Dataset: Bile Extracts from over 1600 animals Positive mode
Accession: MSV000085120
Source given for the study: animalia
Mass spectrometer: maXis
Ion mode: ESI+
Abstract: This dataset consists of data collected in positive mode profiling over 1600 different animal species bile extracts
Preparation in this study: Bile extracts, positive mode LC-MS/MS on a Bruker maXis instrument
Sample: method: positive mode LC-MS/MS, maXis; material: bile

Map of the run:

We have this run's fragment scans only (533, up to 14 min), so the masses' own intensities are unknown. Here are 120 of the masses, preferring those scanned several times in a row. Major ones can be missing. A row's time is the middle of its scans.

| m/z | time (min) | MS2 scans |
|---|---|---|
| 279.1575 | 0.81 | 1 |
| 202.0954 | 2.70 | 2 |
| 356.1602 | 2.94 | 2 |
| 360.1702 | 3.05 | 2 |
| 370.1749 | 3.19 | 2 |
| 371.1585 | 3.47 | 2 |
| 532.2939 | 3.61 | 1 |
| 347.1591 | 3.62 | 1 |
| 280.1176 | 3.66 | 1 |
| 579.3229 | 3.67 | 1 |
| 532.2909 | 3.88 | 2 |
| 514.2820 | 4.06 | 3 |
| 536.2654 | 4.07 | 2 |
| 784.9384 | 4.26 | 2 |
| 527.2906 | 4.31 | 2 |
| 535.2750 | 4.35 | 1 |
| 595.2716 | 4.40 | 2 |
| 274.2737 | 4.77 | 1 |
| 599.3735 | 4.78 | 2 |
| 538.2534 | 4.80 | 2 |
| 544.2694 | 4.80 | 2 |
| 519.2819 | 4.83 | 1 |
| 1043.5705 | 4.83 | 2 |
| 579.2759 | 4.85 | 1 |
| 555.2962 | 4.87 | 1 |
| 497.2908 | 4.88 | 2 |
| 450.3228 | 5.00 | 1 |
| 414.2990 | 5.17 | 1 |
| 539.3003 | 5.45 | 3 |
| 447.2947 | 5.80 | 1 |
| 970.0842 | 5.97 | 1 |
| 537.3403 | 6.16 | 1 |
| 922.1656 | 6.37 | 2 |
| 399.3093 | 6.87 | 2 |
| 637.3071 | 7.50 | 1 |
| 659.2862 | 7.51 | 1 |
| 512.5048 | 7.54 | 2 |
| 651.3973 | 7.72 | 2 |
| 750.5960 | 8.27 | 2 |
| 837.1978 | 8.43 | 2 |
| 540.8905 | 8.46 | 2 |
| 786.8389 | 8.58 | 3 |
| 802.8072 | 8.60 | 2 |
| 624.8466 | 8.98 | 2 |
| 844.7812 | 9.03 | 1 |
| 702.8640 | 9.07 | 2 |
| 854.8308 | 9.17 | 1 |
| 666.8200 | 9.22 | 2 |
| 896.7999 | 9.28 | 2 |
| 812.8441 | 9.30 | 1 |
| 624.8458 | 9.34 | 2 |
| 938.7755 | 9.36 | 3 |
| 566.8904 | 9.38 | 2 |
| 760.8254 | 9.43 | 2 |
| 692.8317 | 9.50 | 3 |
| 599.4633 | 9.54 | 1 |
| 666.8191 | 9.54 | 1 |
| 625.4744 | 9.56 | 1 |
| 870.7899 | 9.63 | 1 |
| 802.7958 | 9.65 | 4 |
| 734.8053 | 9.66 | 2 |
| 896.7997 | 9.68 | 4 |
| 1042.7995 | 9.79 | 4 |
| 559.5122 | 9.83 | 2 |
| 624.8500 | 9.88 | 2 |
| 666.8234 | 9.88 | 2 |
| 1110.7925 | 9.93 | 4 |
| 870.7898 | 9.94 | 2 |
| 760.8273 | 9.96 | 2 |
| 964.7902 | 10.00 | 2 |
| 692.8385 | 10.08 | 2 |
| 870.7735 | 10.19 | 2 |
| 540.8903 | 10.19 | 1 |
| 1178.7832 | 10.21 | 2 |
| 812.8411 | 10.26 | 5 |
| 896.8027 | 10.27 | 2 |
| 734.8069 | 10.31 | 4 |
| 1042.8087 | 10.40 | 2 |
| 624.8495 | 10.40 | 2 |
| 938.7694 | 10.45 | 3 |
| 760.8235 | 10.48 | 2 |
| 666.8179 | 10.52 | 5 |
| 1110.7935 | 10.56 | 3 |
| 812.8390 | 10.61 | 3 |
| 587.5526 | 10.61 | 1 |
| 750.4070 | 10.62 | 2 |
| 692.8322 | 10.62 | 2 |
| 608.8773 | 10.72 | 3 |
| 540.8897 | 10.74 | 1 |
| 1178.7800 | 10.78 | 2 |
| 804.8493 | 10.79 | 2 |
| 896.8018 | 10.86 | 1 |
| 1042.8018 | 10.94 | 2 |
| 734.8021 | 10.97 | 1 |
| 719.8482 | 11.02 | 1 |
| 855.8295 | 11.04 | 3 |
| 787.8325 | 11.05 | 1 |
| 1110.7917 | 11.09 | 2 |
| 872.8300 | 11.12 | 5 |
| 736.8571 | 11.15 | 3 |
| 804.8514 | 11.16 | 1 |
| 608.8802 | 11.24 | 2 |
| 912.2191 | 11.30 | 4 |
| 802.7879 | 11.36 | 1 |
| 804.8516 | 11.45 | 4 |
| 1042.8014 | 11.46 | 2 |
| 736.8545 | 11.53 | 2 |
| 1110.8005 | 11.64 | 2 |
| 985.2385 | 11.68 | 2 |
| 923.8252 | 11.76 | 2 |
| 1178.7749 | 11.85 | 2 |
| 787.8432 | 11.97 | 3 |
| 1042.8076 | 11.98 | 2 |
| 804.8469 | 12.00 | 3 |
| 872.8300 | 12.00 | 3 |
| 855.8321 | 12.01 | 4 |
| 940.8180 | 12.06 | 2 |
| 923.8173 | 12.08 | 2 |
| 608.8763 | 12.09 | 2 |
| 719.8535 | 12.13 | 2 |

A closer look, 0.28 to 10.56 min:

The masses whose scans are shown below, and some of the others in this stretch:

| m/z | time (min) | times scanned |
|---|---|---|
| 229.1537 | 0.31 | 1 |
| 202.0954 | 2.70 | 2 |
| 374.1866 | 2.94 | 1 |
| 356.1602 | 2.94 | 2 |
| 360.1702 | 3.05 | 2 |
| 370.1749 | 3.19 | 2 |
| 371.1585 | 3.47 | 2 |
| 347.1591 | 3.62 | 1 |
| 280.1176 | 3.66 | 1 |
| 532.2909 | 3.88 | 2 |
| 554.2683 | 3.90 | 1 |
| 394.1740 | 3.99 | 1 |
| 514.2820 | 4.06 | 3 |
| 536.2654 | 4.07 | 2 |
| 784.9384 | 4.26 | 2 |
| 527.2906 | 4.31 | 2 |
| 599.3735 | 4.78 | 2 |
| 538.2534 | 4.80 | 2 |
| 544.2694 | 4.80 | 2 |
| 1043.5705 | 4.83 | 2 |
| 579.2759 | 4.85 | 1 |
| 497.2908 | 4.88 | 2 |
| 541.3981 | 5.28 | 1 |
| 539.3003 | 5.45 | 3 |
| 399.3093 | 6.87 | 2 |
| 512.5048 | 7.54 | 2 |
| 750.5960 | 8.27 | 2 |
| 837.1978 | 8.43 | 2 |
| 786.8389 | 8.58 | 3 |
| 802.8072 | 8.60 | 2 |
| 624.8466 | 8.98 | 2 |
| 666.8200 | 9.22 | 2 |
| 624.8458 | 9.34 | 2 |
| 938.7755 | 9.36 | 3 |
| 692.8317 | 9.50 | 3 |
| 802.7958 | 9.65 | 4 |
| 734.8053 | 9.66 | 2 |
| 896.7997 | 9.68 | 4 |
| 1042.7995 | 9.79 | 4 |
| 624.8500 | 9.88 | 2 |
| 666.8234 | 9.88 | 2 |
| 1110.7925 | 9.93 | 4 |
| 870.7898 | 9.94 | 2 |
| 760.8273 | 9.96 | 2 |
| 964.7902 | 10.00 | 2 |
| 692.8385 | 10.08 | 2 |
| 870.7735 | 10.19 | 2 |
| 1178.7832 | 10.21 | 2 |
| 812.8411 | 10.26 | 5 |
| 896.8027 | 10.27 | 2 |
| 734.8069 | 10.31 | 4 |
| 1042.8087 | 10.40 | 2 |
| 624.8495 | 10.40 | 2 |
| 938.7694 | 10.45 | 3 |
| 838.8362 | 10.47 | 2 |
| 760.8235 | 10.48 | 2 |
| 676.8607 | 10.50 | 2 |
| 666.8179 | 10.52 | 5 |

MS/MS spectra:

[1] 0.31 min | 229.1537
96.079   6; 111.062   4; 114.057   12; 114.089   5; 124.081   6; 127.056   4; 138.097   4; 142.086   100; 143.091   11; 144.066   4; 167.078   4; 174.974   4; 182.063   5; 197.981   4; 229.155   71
[M+H]+ of C11H20N2O3; best candidate, uncertain: Tmap, CC(C(=O)N1CCCC1C(=O)[O-])[N+](C)(C)C. A better scan would help confirm this. Estimated probability 0.67.
Ranked candidates for C11H20N2O3 [M+H]+:
- Tmap, CC(C(=O)N1CCCC1C(=O)[O-])[N+](C)(C)C 0.67
- not listed 0.33
Fragment ions:
- 229.155 C11H21N2O3+ (precursor)
- 142.086 C7H12NO2+ (C4H9NO lost)

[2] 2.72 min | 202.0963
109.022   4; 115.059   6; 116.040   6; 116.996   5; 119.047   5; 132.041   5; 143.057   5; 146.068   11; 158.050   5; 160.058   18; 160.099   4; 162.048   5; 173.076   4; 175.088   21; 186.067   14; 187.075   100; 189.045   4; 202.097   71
Ion formula probably C11H12N3O+. A better scan would help confirm this. Estimated probability 0.78.
Fragment ions:
- 202.097 C11H12N3O+ (precursor)
- 186.067 C10H8N3O+ (CH4 lost)
- 175.088 C10H11N2O+ (HCN lost)

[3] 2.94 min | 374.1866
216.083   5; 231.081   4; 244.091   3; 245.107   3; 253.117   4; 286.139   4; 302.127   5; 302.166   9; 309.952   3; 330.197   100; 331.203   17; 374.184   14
C20H25FN3O3+; most likely C20H24FN3O3 as [M+H]+. No structure assigned. A better scan would help confirm this. Estimated probability 0.83.
Fragment ions:
- 374.184 C20H25FN3O3+ (precursor)
- 330.197 C19H25FN3O+ (CO2 lost)
- 302.127 C16H17FN3O2+ (C4H8O lost)
- 216.083 C13H11FNO+

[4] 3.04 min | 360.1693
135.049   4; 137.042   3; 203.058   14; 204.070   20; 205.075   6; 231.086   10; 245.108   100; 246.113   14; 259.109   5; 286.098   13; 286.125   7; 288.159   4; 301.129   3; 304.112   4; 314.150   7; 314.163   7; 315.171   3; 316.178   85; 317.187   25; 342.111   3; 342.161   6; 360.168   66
[M+H]+ of C19H22FN3O3; best candidate, uncertain: Enrofloxacin, CCN1CCN(c2cc3c(cc2F)c(=O)c(C(=O)O)cn3C2CC2)CC1. Estimated probability 0.56. Likely class: Quinolines and derivatives. A better scan would help confirm this.
Ranked candidates for C19H22FN3O3 [M+H]+:
- Enrofloxacin, CCN1CCN(c2cc3c(cc2F)c(=O)c(C(=O)O)cn3C2CC2)CC1 0.56
- Grepafloxacin, Cc1c(F)c(N2CCNC(C)C2)cc2c1c(=O)c(C(=O)O)cn2C1CC1 0.20
- CCN1CCN(c2cc3c(c(C(=O)O)c2F)c(=O)ccn3C2CC2)CC1 0.03
- not listed 0.21
Fragment ions:
- 360.168 C19H23FN3O3+ (precursor)
- 342.161 C19H21FN3O2+ (H2O lost)
- 314.150 C17H20N3O3+ (C2H3F lost)
- 286.125 C17H17FNO2+ (C2H6N2O lost)
- 286.098 C15H13FN3O2+ (C4H10O lost)
- 259.109 C14H15N2O3+

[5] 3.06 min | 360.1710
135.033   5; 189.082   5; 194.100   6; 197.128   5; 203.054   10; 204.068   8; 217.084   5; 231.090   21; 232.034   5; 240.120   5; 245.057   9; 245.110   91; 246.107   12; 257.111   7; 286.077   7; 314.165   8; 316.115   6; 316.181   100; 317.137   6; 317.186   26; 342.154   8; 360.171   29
[M+H]+ of C19H22FN3O3; best candidate, uncertain: Enrofloxacin, CCN1CCN(c2cc3c(cc2F)c(=O)c(C(=O)O)cn3C2CC2)CC1. Estimated probability 0.58. Likely class: Quinolines and derivatives.
Ranked candidates for C19H22FN3O3 [M+H]+:
- Enrofloxacin, CCN1CCN(c2cc3c(cc2F)c(=O)c(C(=O)O)cn3C2CC2)CC1 0.58
- Grepafloxacin, Cc1c(F)c(N2CCNC(C)C2)cc2c1c(=O)c(C(=O)O)cn2C1CC1 0.22
- CCN1CCN(c2cc3c(c(C(=O)O)c2F)c(=O)ccn3C2CC2)CC1 0.04
- not listed 0.16
Fragment ions:
- 316.181 C18H23FN3O+ (CO2 lost)
- 314.165 C18H21FN3O+ (CH2O2 lost)
- 245.110 C14H14FN2O+
- 240.120 C16H15FN+
- 189.082 C11H10FN2+

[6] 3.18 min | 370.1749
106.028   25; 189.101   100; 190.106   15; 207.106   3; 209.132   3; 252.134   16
C20H24N3O4+; most likely C20H23N3O4 as [M+H]+. No structure assigned. Estimated probability 0.76.
Fragment ions:
- 252.134 C12H18N3O3+
- 189.101 C11H13N2O+
- 106.028 C6H4NO+

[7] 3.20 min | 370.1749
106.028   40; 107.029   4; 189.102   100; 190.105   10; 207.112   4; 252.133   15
C20H24N3O4+; most likely C20H23N3O4 as [M+H]+. No structure assigned. Estimated probability 0.82.
Ranked candidates for C20H23N3O4 [M+H]+:
- O=C(Cc1ccccc1)NC(CCCCNC(=O)c1cccnc1)C(=O)O (in silico) 0.14
- not listed 0.86
Fragment ions:
- 252.133 C12H18N3O3+
- 189.102 C11H13N2O+
- 106.028 C6H4NO+

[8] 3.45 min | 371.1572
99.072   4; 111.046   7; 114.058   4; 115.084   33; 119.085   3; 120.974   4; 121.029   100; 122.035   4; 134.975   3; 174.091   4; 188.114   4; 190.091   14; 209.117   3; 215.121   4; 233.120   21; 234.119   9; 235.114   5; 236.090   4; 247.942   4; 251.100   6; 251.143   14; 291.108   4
Ion formula probably C20H23N2O5+. A better scan would help confirm this. Estimated probability 0.75.
Fragment ions:
- 251.143 C18H19O+
- 235.114 C17H15O+
- 121.029 C7H5O2+

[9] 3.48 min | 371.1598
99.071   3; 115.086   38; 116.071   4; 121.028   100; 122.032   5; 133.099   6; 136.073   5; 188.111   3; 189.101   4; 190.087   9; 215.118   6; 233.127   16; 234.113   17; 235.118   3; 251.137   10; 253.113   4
Ion formula probably C20H23N2O5+. Estimated probability 0.55.
Fragment ions:
- 251.137 C13H19N2O3+
- 234.113 C13H16NO3+
- 233.127 C13H17N2O2+
- 215.118 C13H15N2O+
- 190.087 C11H12NO2+
- 121.028 C7H5O2+
- 116.071 C5H10NO2+
- 115.086 C5H11N2O+

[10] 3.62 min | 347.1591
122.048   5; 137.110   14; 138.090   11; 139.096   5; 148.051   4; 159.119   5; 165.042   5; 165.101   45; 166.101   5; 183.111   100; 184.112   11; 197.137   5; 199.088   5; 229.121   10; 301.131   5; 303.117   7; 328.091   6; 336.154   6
C18H23N2O5+; most likely C18H22N2O5 as [M+H]+. No structure assigned. A better scan would help confirm this. Estimated probability 0.87.
Fragment ions:
- 229.121 C15H17O2+
- 199.088 C12H11N2O+
- 183.111 C9H15N2O2+
- 165.101 C9H13N2O+
- 138.090 C8H12NO+

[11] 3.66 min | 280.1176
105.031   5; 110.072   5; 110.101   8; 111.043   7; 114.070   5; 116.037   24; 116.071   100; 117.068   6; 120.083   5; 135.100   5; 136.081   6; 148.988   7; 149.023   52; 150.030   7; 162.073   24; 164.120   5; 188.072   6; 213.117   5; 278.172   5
Ion formula probably C14H18NO5+. Estimated probability 0.66.
Fragment ions:
- 188.072 C11H10NO2+ (C3H8O3 lost)
- 149.023 C8H5O3+
- 117.068 C9H9+
- 116.071 C5H10NO2+
- 111.043 C6H7O2+

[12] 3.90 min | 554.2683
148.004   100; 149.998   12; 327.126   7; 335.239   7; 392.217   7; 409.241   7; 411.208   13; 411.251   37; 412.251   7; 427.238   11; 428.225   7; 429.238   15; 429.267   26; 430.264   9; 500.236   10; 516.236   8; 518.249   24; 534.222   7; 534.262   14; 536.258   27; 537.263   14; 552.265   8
C26H45NNaO8S+; most likely C26H45NO8S as [M+Na]+. No structure assigned. Estimated probability 0.92. Likely class: Steroids and steroid derivatives. A better scan would help confirm this.
Fragment ions:
- 430.264 C22H40NO5S+
- 327.126 C16H23O5S+
- 149.998 C5H5NNaOS+

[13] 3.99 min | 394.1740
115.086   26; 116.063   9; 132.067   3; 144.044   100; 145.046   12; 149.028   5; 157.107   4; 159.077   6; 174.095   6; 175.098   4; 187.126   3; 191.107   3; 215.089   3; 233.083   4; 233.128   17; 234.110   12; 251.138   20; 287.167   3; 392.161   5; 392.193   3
Ion formula probably C22H24N3O4+. Estimated probability 0.59. Likely class: Indoles and derivatives.
Ranked candidates for C22H23N3O4 [M+H]+:
- O=C(Cc1ccc2c(c1)OCCCO2)NCCNC(=O)c1c[nH]c2ccccc12 0.44
- not listed 0.56
Fragment ions:
- 251.138 C13H19N2O3+
- 234.110 C13H16NO3+
- 233.128 C13H17N2O2+
- 159.077 C6H11N2O3+
- 144.044 C9H6NO+
- 115.086 C5H11N2O+

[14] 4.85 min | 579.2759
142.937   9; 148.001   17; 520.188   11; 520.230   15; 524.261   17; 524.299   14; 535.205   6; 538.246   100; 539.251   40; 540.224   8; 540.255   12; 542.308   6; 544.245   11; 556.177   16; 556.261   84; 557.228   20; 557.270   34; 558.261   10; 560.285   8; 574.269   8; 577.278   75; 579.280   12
Ion formula probably C29H48KO7S+. This ion alone may not settle the call. Much of the strong signal is not assigned to this ion.

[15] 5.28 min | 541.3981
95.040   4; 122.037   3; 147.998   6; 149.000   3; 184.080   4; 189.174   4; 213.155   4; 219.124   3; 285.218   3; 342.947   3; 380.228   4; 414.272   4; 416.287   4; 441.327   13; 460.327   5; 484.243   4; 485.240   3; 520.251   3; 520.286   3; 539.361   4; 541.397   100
Ion formula probably C31H54N2NaO4+. This ion alone may not settle the call. Estimated probability 0.73.
Fragment ions:
- 541.397 C31H54N2NaO4+ (precursor)
- 213.155 C9H22N2NaO2+

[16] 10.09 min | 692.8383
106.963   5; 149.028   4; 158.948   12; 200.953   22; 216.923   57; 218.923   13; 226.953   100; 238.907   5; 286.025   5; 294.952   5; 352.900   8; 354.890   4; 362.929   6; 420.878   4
Reads as inorganic or metal-containing ion. Estimated probability 0.80.

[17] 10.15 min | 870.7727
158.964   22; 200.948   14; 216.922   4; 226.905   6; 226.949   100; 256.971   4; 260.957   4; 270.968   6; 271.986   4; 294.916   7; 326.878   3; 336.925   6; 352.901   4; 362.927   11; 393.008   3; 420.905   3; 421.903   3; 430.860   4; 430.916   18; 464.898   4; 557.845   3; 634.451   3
Likely salt cluster ion: C9H16O25P2Na9K2+. Estimated probability 0.59.

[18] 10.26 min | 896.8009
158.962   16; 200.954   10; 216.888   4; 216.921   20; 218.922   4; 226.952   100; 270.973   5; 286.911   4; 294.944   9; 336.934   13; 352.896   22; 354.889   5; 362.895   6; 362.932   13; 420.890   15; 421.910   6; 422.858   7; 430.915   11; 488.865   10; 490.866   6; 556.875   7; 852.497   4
Likely salt cluster ion: C12H12O24ClNa14+. A better scan would help confirm this. Estimated probability 0.84.

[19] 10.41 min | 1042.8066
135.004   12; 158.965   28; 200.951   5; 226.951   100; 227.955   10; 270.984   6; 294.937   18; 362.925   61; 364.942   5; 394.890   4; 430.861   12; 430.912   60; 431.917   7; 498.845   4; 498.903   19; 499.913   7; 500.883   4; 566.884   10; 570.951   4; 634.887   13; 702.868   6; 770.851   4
Reads as salt cluster ion. Estimated probability 0.94.

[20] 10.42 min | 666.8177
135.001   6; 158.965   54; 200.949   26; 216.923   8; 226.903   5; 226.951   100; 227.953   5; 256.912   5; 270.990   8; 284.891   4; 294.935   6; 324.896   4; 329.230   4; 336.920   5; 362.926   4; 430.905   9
Reads as inorganic or metal-containing ion. Estimated probability 0.80.

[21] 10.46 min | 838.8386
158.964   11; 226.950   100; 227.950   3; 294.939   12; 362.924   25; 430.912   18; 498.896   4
Reads as salt cluster ion. Estimated probability 0.89.

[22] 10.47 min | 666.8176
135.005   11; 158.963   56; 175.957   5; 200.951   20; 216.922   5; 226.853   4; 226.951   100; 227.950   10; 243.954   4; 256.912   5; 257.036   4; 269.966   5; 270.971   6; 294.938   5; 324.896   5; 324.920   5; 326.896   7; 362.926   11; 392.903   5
Reads as inorganic or metal-containing ion. Estimated probability 0.80.

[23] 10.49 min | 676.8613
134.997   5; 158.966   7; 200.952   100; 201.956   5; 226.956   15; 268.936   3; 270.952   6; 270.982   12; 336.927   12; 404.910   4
Reads as inorganic or metal-containing ion. Estimated probability 0.80.

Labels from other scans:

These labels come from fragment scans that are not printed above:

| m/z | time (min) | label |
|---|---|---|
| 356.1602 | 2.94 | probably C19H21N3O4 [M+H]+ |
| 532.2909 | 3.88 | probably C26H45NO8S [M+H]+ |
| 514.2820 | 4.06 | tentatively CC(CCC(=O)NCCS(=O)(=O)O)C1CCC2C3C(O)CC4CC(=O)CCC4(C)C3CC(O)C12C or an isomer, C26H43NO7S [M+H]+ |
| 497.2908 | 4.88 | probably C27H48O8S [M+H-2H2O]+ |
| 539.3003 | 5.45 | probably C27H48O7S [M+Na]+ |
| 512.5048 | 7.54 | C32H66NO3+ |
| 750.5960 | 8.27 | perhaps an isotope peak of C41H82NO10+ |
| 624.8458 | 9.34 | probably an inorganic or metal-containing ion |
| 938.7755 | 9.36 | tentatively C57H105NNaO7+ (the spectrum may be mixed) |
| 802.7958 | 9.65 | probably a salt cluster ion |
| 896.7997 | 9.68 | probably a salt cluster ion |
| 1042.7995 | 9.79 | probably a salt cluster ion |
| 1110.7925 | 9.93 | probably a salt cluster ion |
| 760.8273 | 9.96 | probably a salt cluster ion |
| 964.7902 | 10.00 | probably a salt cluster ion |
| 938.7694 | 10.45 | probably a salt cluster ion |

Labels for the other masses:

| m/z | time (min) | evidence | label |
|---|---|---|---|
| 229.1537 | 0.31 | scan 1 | tentatively Tmap, C11H20N2O3 [M+H]+ |
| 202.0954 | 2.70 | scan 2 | tentatively C11H12N3O+ |
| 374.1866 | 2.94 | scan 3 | probably C20H24FN3O3 [M+H]+ |
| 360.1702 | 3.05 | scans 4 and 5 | tentatively Enrofloxacin, C19H22FN3O3 [M+H]+ |
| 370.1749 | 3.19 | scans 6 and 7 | probably C20H23N3O4 [M+H]+ |
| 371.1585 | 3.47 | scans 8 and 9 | tentatively C20H23N2O5+ |
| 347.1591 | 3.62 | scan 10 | probably C18H22N2O5 [M+H]+ |
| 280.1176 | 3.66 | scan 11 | tentatively C14H18NO5+ |
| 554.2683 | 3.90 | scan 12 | probably C26H45NO8S [M+Na]+ |
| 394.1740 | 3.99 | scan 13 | tentatively C22H24N3O4+ |
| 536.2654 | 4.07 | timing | probably [M+Na]+ of the molecule that gives 514.2820 (C26H43NO7S) |
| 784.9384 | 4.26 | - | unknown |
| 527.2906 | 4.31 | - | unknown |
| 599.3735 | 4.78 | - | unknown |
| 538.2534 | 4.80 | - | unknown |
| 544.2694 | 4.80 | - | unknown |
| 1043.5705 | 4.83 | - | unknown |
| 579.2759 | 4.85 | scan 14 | tentatively C29H48KO7S+ (the spectrum may be mixed) |
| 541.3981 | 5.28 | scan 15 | tentatively C31H54N2NaO4+ |
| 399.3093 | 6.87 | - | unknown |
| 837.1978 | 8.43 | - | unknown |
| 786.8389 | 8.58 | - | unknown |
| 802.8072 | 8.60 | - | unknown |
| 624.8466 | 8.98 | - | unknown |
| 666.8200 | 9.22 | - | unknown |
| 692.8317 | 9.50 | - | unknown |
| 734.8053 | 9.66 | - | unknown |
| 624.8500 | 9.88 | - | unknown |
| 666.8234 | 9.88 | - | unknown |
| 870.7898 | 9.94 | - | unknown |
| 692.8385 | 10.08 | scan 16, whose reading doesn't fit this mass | unknown |
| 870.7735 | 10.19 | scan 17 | probably a salt cluster ion |
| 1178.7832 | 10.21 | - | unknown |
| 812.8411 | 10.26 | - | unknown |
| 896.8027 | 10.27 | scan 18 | probably a salt cluster ion |
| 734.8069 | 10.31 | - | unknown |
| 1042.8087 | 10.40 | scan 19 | probably a salt cluster ion |
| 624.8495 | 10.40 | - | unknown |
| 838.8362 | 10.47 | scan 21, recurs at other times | probably a salt cluster ion (perhaps background, or a peak's tail) |
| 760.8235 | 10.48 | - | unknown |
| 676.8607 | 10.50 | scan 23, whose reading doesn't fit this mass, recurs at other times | unknown (perhaps background, or a peak's tail) |
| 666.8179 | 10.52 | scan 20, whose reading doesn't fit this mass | unknown |

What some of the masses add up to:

- At 4.06 min, 2 masses probably come from one molecule, tentatively CC(CCC(=O)NCCS(=O)(=O)O)C1CCC2C3C(O)CC4CC(=O)CCC4(C)C3CC(O)C12C or an isomer (C26H43NO7S): 514.2820 [M+H]+ and 536.2654 [M+Na]+.